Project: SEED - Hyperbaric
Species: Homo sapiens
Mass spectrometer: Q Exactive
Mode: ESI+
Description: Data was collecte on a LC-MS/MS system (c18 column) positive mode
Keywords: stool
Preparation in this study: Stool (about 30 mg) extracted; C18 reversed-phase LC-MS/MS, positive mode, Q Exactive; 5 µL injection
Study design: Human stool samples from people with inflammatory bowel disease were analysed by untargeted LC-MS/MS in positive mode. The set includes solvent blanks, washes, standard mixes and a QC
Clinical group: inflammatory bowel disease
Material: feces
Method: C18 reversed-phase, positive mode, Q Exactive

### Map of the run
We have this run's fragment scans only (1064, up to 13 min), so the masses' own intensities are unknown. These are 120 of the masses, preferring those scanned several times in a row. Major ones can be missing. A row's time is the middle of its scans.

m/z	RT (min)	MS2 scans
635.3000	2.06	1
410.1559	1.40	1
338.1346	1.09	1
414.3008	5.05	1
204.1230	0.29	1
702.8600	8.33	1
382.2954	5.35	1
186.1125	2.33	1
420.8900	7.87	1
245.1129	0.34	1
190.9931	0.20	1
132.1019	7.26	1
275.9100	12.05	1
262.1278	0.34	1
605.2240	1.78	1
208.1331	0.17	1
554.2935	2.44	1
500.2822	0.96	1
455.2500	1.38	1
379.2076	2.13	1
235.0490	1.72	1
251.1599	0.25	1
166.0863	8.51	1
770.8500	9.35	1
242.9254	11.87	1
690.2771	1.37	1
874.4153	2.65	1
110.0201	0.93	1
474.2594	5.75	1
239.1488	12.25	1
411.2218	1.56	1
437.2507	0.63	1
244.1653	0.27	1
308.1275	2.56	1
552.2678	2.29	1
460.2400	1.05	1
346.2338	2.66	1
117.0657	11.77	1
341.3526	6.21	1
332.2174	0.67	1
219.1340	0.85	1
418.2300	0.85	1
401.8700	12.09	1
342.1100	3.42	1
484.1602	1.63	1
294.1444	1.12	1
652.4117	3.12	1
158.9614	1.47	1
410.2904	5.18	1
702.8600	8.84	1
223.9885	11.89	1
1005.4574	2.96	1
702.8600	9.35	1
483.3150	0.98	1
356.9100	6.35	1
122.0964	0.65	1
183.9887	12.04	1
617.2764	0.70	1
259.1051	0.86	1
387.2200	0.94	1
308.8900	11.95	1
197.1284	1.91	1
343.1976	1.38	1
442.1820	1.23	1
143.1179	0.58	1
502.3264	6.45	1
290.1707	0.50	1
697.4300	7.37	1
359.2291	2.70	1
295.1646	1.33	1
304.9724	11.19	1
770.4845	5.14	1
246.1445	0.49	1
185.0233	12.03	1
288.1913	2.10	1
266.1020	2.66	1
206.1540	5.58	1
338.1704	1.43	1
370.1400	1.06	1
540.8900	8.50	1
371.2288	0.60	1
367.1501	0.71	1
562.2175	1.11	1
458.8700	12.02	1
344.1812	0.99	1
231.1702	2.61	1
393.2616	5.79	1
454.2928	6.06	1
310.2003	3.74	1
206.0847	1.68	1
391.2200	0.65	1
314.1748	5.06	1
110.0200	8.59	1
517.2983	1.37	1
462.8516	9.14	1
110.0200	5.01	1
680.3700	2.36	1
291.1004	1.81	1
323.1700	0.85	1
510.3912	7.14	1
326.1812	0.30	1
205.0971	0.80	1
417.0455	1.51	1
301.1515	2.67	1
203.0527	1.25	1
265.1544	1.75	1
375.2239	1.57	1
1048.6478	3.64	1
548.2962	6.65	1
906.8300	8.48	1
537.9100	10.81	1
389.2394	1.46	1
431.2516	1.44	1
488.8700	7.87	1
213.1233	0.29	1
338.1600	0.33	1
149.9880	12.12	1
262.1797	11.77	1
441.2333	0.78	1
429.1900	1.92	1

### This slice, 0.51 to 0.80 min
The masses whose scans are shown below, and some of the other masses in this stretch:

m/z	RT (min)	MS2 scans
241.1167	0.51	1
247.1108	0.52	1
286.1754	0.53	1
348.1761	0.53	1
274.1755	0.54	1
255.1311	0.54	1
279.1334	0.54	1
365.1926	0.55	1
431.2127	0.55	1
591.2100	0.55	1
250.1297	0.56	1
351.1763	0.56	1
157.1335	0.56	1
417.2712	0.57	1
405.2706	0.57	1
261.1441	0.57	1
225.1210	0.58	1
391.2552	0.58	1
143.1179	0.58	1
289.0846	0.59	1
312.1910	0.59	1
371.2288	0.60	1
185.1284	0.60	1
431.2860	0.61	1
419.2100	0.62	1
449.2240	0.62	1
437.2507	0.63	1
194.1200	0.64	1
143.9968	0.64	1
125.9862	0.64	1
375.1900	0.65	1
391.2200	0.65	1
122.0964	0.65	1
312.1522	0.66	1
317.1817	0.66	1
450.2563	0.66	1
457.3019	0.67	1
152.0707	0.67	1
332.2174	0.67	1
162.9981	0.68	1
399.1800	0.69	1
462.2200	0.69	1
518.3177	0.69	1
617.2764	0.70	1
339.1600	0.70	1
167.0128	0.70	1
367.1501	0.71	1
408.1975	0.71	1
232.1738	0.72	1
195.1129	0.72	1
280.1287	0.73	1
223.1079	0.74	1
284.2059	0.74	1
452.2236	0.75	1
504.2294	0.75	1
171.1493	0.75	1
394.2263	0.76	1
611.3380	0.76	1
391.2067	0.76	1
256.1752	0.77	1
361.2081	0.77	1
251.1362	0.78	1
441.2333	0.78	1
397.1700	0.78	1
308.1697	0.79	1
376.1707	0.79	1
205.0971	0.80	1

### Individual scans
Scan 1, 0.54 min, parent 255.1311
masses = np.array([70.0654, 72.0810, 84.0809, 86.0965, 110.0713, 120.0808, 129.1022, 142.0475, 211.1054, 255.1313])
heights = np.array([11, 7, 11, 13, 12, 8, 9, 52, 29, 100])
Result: Likely formula C10H20N2O4 ([M+Na]+, ion C10H20N2NaO4+).
Peaks: 70.0654 C4H8N+ | 72.0810 C4H10N+ | 84.0809 C5H10N+ | 86.0965 C5H12N+ | 120.0808 C8H10N+ | 129.1022 C6H13N2O+ | 142.0475 C4H9NNaO3+ | 211.1054 C8H16N2NaO3+ | 255.1313 C10H20N2NaO4+ (precursor)
Ranked candidates for C10H20N2O4 [M+Na]+: Thr-Ile, CCC(C)C(NC(=O)C(N)C(C)O)C(=O)O (0.20) | Threonylleucine, CC(C)CC(NC(=O)C(N)C(C)O)C(=O)O (0.10) | Ile-Thr, CCC(C)C(N)C(=O)NC(C(=O)O)C(C)O (0.04) | none of these (0.66)

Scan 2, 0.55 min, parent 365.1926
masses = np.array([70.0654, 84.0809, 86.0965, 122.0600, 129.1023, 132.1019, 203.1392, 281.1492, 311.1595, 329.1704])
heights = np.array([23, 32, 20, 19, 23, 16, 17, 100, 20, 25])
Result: Likely formula C15H28N2O8 ([M+H]+, ion C15H29N2O8+).
Peaks: 70.0654 C4H8N+ | 84.0809 C5H10N+ | 86.0965 C5H12N+ | 122.0600 C7H8NO+ | 129.1023 C6H13N2O+ | 132.1019 C6H14NO2+ | 203.1392 C9H19N2O3+ | 281.1492 C14H21N2O4+ | 311.1595 C15H23N2O5+ | 329.1704 C15H25N2O6+

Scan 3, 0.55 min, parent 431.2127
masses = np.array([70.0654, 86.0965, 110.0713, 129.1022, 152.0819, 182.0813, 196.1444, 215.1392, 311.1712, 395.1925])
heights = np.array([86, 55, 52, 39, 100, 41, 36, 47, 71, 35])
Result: Likely formula C18H30N4O8 ([M+H]+, ion C18H31N4O8+).
Peaks: 70.0654 C4H8N+ | 86.0965 C5H12N+ | 110.0713 C5H8N3+ | 129.1022 C6H13N2O+ | 152.0819 C7H10N3O+ | 182.0813 C9H12NO3+ | 196.1444 C10H18N3O+ | 215.1392 C10H19N2O3+ | 395.1925 C18H27N4O6+
Ranked candidates for C18H30N4O8 [M+H]+: CC(C)CC(NC(=O)C(Cc1c[nH]cn1)NCC1(O)OC(CO)C(O)C1O)C(=O)O (in silico) (0.06) | CC(C)CC(NC(=O)C(Cc1cnc[nH]1)NC1OC(CO)C(O)C(O)C1O)C(=O)O (0.05) | CCC(C)C(NC(=O)C(Cc1c[nH]cn1)NCC1(O)OC(CO)C(O)C1O)C(=O)O (in silico) (0.03) | none of these (0.86)

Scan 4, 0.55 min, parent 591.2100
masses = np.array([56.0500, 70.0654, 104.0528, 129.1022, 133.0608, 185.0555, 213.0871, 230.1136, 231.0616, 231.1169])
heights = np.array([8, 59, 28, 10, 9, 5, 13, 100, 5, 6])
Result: Composition C22H35N6O11S+; not identified further. Likely class: Polypeptides.
Peaks: 56.0500 C3H6N+ | 70.0654 C4H8N+ | 104.0528 C4H10NS+ | 129.1022 C6H13N2O+ | 133.0608 C4H9N2O3+ | 185.0555 C7H9N2O4+ | 213.0871 C9H13N2O4+ | 230.1136 C9H16N3O4+

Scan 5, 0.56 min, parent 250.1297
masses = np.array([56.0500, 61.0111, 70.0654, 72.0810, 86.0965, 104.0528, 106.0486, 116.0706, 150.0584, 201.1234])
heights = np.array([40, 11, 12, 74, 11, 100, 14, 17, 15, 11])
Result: Best ion formula, uncertain: C10H21N2O3S+. What was isolated is the M+1 isotope of that ion.

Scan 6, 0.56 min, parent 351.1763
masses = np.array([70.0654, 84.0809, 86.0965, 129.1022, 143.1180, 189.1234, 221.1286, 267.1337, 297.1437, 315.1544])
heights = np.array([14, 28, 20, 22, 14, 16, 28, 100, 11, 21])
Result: Likely formula C14H26N2O8 ([M+H]+, ion C14H27N2O8+). Likely class: Carboxylic acids and derivatives.
Peaks: 70.0654 C4H8N+ | 84.0809 C5H10N+ | 86.0965 C5H12N+ | 129.1022 C6H13N2O+ | 143.1180 C7H15N2O+ | 189.1234 C8H17N2O3+ | 221.1286 C12H17N2O2+ | 267.1337 C13H19N2O4+ | 297.1437 C14H21N2O5+ | 315.1544 C14H23N2O6+

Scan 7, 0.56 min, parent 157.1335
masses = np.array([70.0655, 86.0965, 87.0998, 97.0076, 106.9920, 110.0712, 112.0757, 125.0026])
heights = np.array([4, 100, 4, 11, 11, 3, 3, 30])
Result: Best ion formula, uncertain: C8H17N2O+. Possibly formed in the source.
Peaks: 86.0965 C5H12N+

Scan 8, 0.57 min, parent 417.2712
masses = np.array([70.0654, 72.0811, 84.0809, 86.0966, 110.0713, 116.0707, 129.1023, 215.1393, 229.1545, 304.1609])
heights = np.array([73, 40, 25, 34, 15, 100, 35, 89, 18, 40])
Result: Fragments with one fitting formula: 129.1023 C6H13N2O+, 116.0707 C5H10NO2+, 110.0713 C5H8N3+, 86.0966 C5H12N+, 84.0809 C5H10N+, 72.0811 C4H10N+, 70.0654 C4H8N+. Commonly read as 86.0966 (leucine or isoleucine immonium), 84.0809 (lysine or pipecolate immonium), 70.0654 (proline immonium), though other structures fit. Candidate ion formulas, none certain: C19H37N4O6+ 0.11.

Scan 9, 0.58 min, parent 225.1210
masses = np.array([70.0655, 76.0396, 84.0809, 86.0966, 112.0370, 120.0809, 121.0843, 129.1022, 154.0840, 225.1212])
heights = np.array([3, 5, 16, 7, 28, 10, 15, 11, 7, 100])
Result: Likely formula C9H18N2O3 ([M+Na]+, ion C9H18N2NaO3+). Likely class: Carboxylic acids and derivatives.
Peaks: 70.0655 C4H8N+ | 76.0396 C2H6NO2+ | 84.0809 C5H10N+ | 86.0966 C5H12N+ | 112.0370 C3H7NNaO2+ | 120.0809 C8H10N+ | 129.1022 C6H13N2O+ | 154.0840 C6H13NNaO2+ | 225.1212 C9H18N2NaO3+ (precursor)
Ranked candidates for C9H18N2O3 [M+Na]+: Ala-Leu, CC(C)CC(NC(=O)C(C)N)C(=O)O (0.23) | Leu-ala, CC(C)CC(N)C(=O)NC(C)C(=O)O (0.11) | Ala-Ile, CCC(C)C(NC(=O)C(C)N)C(=O)O (0.09) | H-ile-ala-oh, CCC(C)C(N)C(=O)NC(C)C(=O)O (0.08) | none of these (0.49)

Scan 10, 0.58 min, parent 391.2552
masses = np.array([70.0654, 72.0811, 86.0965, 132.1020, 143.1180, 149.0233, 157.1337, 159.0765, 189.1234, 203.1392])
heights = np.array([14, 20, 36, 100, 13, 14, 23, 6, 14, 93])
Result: Candidate ion formulas, none certain: C17H35N4O6+ 0.78. If right, neutral C17H34N4O6, [M+H]+. If C17H35N4O6+: assigned ions: 203.1392 C9H19N2O3+, 189.1234 C8H17N2O3+, 159.0765 C6H11N2O3+, 157.1337 C8H17N2O+, 149.0233 C8H5O3+, 143.1180 C7H15N2O+, 132.1020 C6H14NO2+, 86.0965 C5H12N+, 72.0811 C4H10N+, 70.0654 C4H8N+.

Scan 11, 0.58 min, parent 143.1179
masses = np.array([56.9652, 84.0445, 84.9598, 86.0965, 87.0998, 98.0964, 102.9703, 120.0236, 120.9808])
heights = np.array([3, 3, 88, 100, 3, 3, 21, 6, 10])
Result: Composition C7H15N2O+; not identified further. A better scan would help confirm this. Much of the strong signal is not assigned to this ion.

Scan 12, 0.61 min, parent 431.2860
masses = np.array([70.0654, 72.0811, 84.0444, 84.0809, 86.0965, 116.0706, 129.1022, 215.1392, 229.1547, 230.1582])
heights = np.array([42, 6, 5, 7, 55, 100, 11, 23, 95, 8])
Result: Fragments with one fitting formula: 129.1022 C6H13N2O+, 116.0706 C5H10NO2+, 86.0965 C5H12N+, 84.0809 C5H10N+, 84.0444 C4H6NO+, 72.0811 C4H10N+, 70.0654 C4H8N+. Commonly read as 86.0965 (leucine or isoleucine immonium), 70.0654 (proline immonium), though other structures fit. Candidate ion formulas, none certain: C20H39N4O6+ 0.30.

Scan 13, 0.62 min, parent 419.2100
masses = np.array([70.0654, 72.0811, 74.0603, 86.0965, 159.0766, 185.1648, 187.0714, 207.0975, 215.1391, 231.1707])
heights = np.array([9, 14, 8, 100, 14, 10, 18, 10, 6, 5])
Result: Fragments with one fitting formula: 159.0766 C6H11N2O3+, 86.0965 C5H12N+, 74.0603 C3H8NO+, 72.0811 C4H10N+, 70.0654 C4H8N+. Commonly read as 86.0965 (leucine or isoleucine immonium), though other structures fit.

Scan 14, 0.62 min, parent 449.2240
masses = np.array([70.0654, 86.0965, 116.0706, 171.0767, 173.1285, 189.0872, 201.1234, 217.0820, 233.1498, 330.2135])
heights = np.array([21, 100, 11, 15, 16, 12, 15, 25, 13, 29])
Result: Best ion formula, uncertain: C18H33N4O9+. Another ion of the same compound would help confirm this.
Peaks: 70.0654 C4H8N+ | 86.0965 C5H12N+ | 116.0706 C5H10NO2+ | 171.0767 C7H11N2O3+ | 173.1285 C8H17N2O2+ | 189.0872 C7H13N2O4+ | 201.1234 C9H17N2O3+ | 217.0820 C8H13N2O5+ | 233.1498 C10H21N2O4+

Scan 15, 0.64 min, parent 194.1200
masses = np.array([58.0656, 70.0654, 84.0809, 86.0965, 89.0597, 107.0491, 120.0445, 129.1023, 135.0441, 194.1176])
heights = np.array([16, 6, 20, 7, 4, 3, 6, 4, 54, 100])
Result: Likely formula C11H15NO2 ([M+H]+, ion C11H16NO2+).
Peaks: 58.0656 C3H8N+ | 70.0654 C4H8N+ | 84.0809 C5H10N+ | 86.0965 C5H12N+ | 107.0491 C7H7O+ | 120.0445 C7H6NO+ | 135.0441 C8H7O2+ | 194.1176 C11H16NO2+ (precursor)
Ranked candidates for C11H15NO2 [M+H]+: Butyl 4-aminobenzoate, CCCCOC(=O)c1ccc(N)cc1 (0.20) | pentyl pyridine-4-carboxylate, CCCCCOC(=O)c1ccncc1 (0.04) | none of these (0.76)

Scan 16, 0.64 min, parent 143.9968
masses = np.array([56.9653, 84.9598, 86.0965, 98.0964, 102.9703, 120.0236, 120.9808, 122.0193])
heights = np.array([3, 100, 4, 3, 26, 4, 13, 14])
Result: Likely inorganic or metal-containing ion.

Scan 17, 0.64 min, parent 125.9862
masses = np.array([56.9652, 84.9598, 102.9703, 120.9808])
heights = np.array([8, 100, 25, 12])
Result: Probably not a sample metabolite as such: calcium adduct ion, CaC3H4NO2+.

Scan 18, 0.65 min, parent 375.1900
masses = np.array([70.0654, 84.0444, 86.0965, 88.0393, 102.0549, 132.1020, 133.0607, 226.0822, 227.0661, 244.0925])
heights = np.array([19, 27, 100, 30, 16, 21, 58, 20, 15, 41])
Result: Fragments with one fitting formula: 132.1020 C6H14NO2+, 102.0549 C4H8NO2+, 88.0393 C3H6NO2+, 86.0965 C5H12N+, 84.0444 C4H6NO+, 70.0654 C4H8N+. Commonly read as 86.0965 (leucine or isoleucine immonium), 84.0444 (glutamate or glutamine fragment), 70.0654 (proline immonium), though other structures fit.

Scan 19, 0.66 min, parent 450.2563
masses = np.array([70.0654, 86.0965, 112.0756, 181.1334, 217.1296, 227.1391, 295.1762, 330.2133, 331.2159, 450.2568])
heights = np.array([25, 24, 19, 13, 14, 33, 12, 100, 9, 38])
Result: Best ion formula, uncertain: C18H36N5O8+.
Peaks: 70.0654 C4H8N+ | 86.0965 C5H12N+ | 112.0756 C6H10NO+ | 181.1334 C10H17N2O+ | 217.1296 C8H17N4O3+ | 227.1391 C11H19N2O3+ | 295.1762 C13H27O7+ | 330.2133 C14H28N5O4+ | 450.2568 C18H36N5O8+ (precursor)

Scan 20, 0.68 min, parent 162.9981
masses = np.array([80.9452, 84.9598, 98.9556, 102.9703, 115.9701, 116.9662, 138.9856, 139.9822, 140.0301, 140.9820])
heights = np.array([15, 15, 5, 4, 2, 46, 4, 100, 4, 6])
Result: Likely inorganic or metal-containing ion.

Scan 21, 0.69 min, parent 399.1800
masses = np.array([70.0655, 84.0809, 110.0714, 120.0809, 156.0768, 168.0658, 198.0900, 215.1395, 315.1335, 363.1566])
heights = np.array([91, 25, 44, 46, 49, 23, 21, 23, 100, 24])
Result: Fragments with one fitting formula: 168.0658 C8H10NO3+, 156.0768 C6H10N3O2+, 120.0809 C8H10N+, 110.0714 C5H8N3+, 84.0809 C5H10N+, 70.0655 C4H8N+. Commonly read as 120.0809 (phenylalanine immonium), 110.0714 (histidine immonium), 84.0809 (lysine or pipecolate immonium), though other structures fit.

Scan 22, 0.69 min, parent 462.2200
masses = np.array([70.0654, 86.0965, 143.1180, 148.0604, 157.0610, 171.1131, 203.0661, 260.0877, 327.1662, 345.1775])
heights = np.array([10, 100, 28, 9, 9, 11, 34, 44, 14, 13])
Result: Likely formula C18H31N5O9 ([M+H]+, ion C18H32N5O9+).
Peaks: 70.0654 C4H8N+ | 86.0965 C5H12N+ | 143.1180 C7H15N2O+ | 148.0604 C5H10NO4+ | 157.0610 C6H9N2O3+ | 171.1131 C8H15N2O2+ | 203.0661 C7H11N2O5+ | 260.0877 C9H14N3O6+ | 345.1775 C14H25N4O6+

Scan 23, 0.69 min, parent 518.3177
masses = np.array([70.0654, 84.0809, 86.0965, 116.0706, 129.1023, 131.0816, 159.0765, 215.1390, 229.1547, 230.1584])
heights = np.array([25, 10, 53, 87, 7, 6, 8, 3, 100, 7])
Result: Fragments with one fitting formula: 159.0765 C6H11N2O3+, 131.0816 C5H11N2O2+, 129.1023 C6H13N2O+, 116.0706 C5H10NO2+, 86.0965 C5H12N+, 84.0809 C5H10N+, 70.0654 C4H8N+. Commonly read as 86.0965 (leucine or isoleucine immonium), 70.0654 (proline immonium), though other structures fit. Candidate ion formulas, none certain: C23H44N5O8+ 0.08.

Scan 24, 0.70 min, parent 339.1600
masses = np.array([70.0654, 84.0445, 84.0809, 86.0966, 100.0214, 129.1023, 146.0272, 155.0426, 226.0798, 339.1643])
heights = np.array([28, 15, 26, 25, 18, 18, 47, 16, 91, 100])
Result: Fragments with one fitting formula: 129.1023 C6H13N2O+, 86.0966 C5H12N+, 84.0809 C5H10N+, 84.0445 C4H6NO+, 70.0654 C4H8N+. Commonly read as 86.0966 (leucine or isoleucine immonium), 84.0809 (lysine or pipecolate immonium), 84.0445 (glutamate or glutamine fragment), though other structures fit.

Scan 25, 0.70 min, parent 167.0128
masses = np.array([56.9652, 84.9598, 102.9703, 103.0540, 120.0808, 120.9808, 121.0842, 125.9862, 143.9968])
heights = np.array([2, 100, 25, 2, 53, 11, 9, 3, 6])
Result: Probably not a sample metabolite as such: calcium adduct ion, CaC5H7N2O2+.

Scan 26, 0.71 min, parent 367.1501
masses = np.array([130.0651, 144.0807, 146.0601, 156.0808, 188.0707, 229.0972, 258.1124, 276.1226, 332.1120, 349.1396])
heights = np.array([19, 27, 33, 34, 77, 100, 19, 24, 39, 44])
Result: [M+H]+ of C17H22N2O7; probably 1-beta-D-Glucopyranosyl-L-tryptophan, NC(Cc1cn(C2OC(CO)C(O)C(O)C2O)c2ccccc12)C(=O)O or a near isomer.
Peaks: 130.0651 C9H8N+ | 144.0807 C10H10N+ | 146.0601 C9H8NO+ | 156.0808 C11H10N+ | 188.0707 C11H10NO2+ | 229.0972 C13H13N2O2+ | 258.1124 C15H16NO3+ | 276.1226 C15H18NO4+ | 332.1120 C17H18NO6+ | 349.1396 C17H21N2O6+

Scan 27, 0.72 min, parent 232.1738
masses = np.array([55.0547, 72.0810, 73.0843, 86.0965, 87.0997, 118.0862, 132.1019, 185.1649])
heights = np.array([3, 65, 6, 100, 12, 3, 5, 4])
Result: [M+H]+ of C11H22N2O3; a weak lead is ValylIsoleucine, CCC(C)C(NC(=O)C(N)C(C)C)C(=O)O or something close to it. Likely class: Carboxylic acids and derivatives. What was isolated is the M+1 isotope of that ion.

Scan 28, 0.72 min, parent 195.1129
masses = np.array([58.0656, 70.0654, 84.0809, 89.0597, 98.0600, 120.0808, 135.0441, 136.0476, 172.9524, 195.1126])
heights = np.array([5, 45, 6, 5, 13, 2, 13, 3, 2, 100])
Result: [M+H]+ of C10H14N2O2; a weak lead is O=C1C2CCCN2C(=O)C2CCCN12 or something close to it.
Peaks: 58.0656 C3H8N+ | 70.0654 C4H8N+ | 84.0809 C5H10N+ | 98.0600 C5H8NO+ | 120.0808 C8H10N+ | 135.0441 C8H7O2+ | 195.1126 C10H15N2O2+ (precursor)

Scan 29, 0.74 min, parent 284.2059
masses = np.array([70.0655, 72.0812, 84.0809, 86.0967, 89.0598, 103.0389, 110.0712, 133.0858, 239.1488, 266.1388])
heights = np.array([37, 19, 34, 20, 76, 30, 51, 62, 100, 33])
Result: Best ion formula, uncertain: C12H30NO6+. Likely class: Organooxygen compounds.
Peaks: 89.0598 C4H9O2+ | 103.0389 C4H7O3+ | 133.0858 C6H13O3+ | 239.1488 C10H23O6+

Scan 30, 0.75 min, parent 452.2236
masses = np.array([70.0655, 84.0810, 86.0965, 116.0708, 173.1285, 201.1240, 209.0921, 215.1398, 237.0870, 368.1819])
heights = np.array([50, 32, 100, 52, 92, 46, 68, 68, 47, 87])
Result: Fragments with one fitting formula: 173.1285 C8H17N2O2+, 116.0708 C5H10NO2+, 86.0965 C5H12N+, 84.0810 C5H10N+, 70.0655 C4H8N+. Commonly read as 86.0965 (leucine or isoleucine immonium), 84.0810 (lysine or pipecolate immonium), 70.0655 (proline immonium), though other structures fit. Candidate ion formulas, none certain: C18H34N3O10+ 0.22.

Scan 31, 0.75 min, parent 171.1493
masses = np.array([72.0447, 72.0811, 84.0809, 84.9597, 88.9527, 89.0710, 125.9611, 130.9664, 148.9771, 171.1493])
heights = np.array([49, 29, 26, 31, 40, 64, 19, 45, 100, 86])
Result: Best ion formula, uncertain: C9H19N2O+.

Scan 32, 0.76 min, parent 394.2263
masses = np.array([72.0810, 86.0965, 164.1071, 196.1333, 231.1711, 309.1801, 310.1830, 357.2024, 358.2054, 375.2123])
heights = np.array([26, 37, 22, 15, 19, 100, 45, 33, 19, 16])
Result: Neutral losses: 2 H2O to 358.2054. Fragments with one fitting formula: 164.1071 C10H14NO+, 86.0965 C5H12N+, 72.0810 C4H10N+. Commonly read as 86.0965 (leucine or isoleucine immonium), though other structures fit.

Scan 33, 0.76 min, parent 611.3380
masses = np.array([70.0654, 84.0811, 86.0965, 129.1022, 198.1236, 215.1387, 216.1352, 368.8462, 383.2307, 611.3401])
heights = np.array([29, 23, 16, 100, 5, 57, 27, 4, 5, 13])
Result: Fragments with one fitting formula: 129.1022 C6H13N2O+, 86.0965 C5H12N+, 84.0811 C5H10N+, 70.0654 C4H8N+. Commonly read as 86.0965 (leucine or isoleucine immonium), 84.0811 (lysine or pipecolate immonium), 70.0654 (proline immonium), though other structures fit.

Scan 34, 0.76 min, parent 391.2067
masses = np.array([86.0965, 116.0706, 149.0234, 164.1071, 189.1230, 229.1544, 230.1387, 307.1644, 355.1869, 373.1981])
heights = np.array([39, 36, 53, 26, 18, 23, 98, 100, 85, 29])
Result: Likely formula C17H30N2O8 ([M+H]+, ion C17H31N2O8+). A better scan would help confirm this.
Peaks: 86.0965 C5H12N+ | 116.0706 C5H10NO2+ | 149.0234 C8H5O3+ | 164.1071 C10H14NO+ | 189.1230 C8H17N2O3+ | 229.1544 C11H21N2O3+ | 230.1387 C11H20NO4+ | 307.1644 C16H23N2O4+ | 355.1869 C17H27N2O6+ | 373.1981 C17H29N2O7+

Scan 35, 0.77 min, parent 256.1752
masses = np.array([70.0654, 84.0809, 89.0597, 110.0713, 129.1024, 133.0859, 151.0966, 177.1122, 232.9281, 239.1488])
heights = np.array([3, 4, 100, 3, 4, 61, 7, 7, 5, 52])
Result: Likely pentaethylene glycol, OCCOCCOCCOCCOCCO (C10H22O6, [M+NH4]+). Likely class: Organooxygen compounds.
Peaks: 89.0597 C4H9O2+ | 133.0859 C6H13O3+ | 151.0966 C6H15O4+ | 177.1122 C8H17O4+ | 239.1488 C10H23O6+
Ranked candidates for C10H22O6 [M+NH4]+: pentaethylene glycol, OCCOCCOCCOCCOCCO (0.77) | none of these (0.23)

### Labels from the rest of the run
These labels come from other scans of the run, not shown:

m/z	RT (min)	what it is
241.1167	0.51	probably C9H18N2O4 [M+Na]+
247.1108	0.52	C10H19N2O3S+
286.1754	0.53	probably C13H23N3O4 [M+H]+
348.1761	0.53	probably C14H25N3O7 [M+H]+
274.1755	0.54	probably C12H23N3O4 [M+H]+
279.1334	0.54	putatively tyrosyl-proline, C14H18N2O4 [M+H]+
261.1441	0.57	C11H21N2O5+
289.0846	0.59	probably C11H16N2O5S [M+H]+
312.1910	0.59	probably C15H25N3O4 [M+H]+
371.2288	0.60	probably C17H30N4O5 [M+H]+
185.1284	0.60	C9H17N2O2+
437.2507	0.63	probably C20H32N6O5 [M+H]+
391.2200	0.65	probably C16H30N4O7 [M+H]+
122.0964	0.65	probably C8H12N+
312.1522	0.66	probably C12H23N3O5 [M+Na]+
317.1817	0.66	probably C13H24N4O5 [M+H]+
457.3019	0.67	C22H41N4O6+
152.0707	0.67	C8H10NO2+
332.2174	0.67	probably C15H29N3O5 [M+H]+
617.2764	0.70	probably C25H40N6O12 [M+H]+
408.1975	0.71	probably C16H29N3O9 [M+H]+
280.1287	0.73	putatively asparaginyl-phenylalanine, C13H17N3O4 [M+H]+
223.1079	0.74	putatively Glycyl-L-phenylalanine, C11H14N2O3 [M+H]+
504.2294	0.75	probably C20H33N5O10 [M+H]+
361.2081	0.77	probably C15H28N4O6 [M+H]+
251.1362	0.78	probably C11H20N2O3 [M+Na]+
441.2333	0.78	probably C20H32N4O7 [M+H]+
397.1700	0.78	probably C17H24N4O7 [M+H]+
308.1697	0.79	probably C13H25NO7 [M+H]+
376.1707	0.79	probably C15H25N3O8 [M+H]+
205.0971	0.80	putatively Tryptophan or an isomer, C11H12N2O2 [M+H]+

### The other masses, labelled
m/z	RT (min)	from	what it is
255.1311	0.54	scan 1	probably C10H20N2O4 [M+Na]+
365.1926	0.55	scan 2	probably C15H28N2O8 [M+H]+
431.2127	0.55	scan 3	probably C18H30N4O8 [M+H]+
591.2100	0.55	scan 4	C22H35N6O11S+
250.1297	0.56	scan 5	perhaps an isotope peak of C10H21N2O3S+
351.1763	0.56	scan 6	probably C14H26N2O8 [M+H]+
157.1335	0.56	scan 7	tentatively C8H17N2O+
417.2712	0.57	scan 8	unassigned
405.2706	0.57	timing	probably [2M+H]+ of the molecule that gives 225.1210 (C9H18N2O3)
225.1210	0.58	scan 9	probably C9H18N2O3 [M+Na]+
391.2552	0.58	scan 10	unassigned
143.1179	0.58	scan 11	probably C7H15N2O+ (the spectrum may be mixed)
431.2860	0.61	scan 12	unassigned
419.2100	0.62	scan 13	unassigned
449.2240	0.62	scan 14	tentatively C18H33N4O9+
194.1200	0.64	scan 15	probably C11H15NO2 [M+H]+
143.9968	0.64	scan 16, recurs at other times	probably an inorganic or metal-containing ion (perhaps background, or a peak's tail)
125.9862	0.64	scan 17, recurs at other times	probably a calcium adduct ion (perhaps background, or a peak's tail)
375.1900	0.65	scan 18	unassigned
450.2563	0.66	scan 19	tentatively C18H36N5O8+
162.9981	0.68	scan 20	probably an inorganic or metal-containing ion
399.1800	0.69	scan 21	unassigned
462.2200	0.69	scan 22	probably C18H31N5O9 [M+H]+
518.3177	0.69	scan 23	unassigned
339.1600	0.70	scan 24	unassigned
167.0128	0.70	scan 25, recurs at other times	probably a calcium adduct ion (perhaps background, or a peak's tail)
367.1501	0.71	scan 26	likely 1-beta-D-Glucopyranosyl-L-tryptophan or an isomer, C17H22N2O7 [M+H]+
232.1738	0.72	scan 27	perhaps an isotope peak of C11H23N2O3+
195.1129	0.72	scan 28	tentatively O=C1C2CCCN2C(=O)C2CCCN12 or an isomer, C10H14N2O2 [M+H]+
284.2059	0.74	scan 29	tentatively C12H30NO6+
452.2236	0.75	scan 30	unassigned
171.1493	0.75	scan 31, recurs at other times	tentatively C9H19N2O+ (perhaps background, or a peak's tail)
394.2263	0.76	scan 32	unassigned
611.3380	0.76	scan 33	unassigned
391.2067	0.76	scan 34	probably C17H30N2O8 [M+H]+
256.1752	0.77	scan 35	likely pentaethylene glycol, C10H22O6 [M+NH4]+, usually a lab contaminant

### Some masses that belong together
- At 0.58 min, 2 masses probably come from one molecule, C9H18N2O3: 225.1210 [M+Na]+ and 405.2706 [2M+H]+.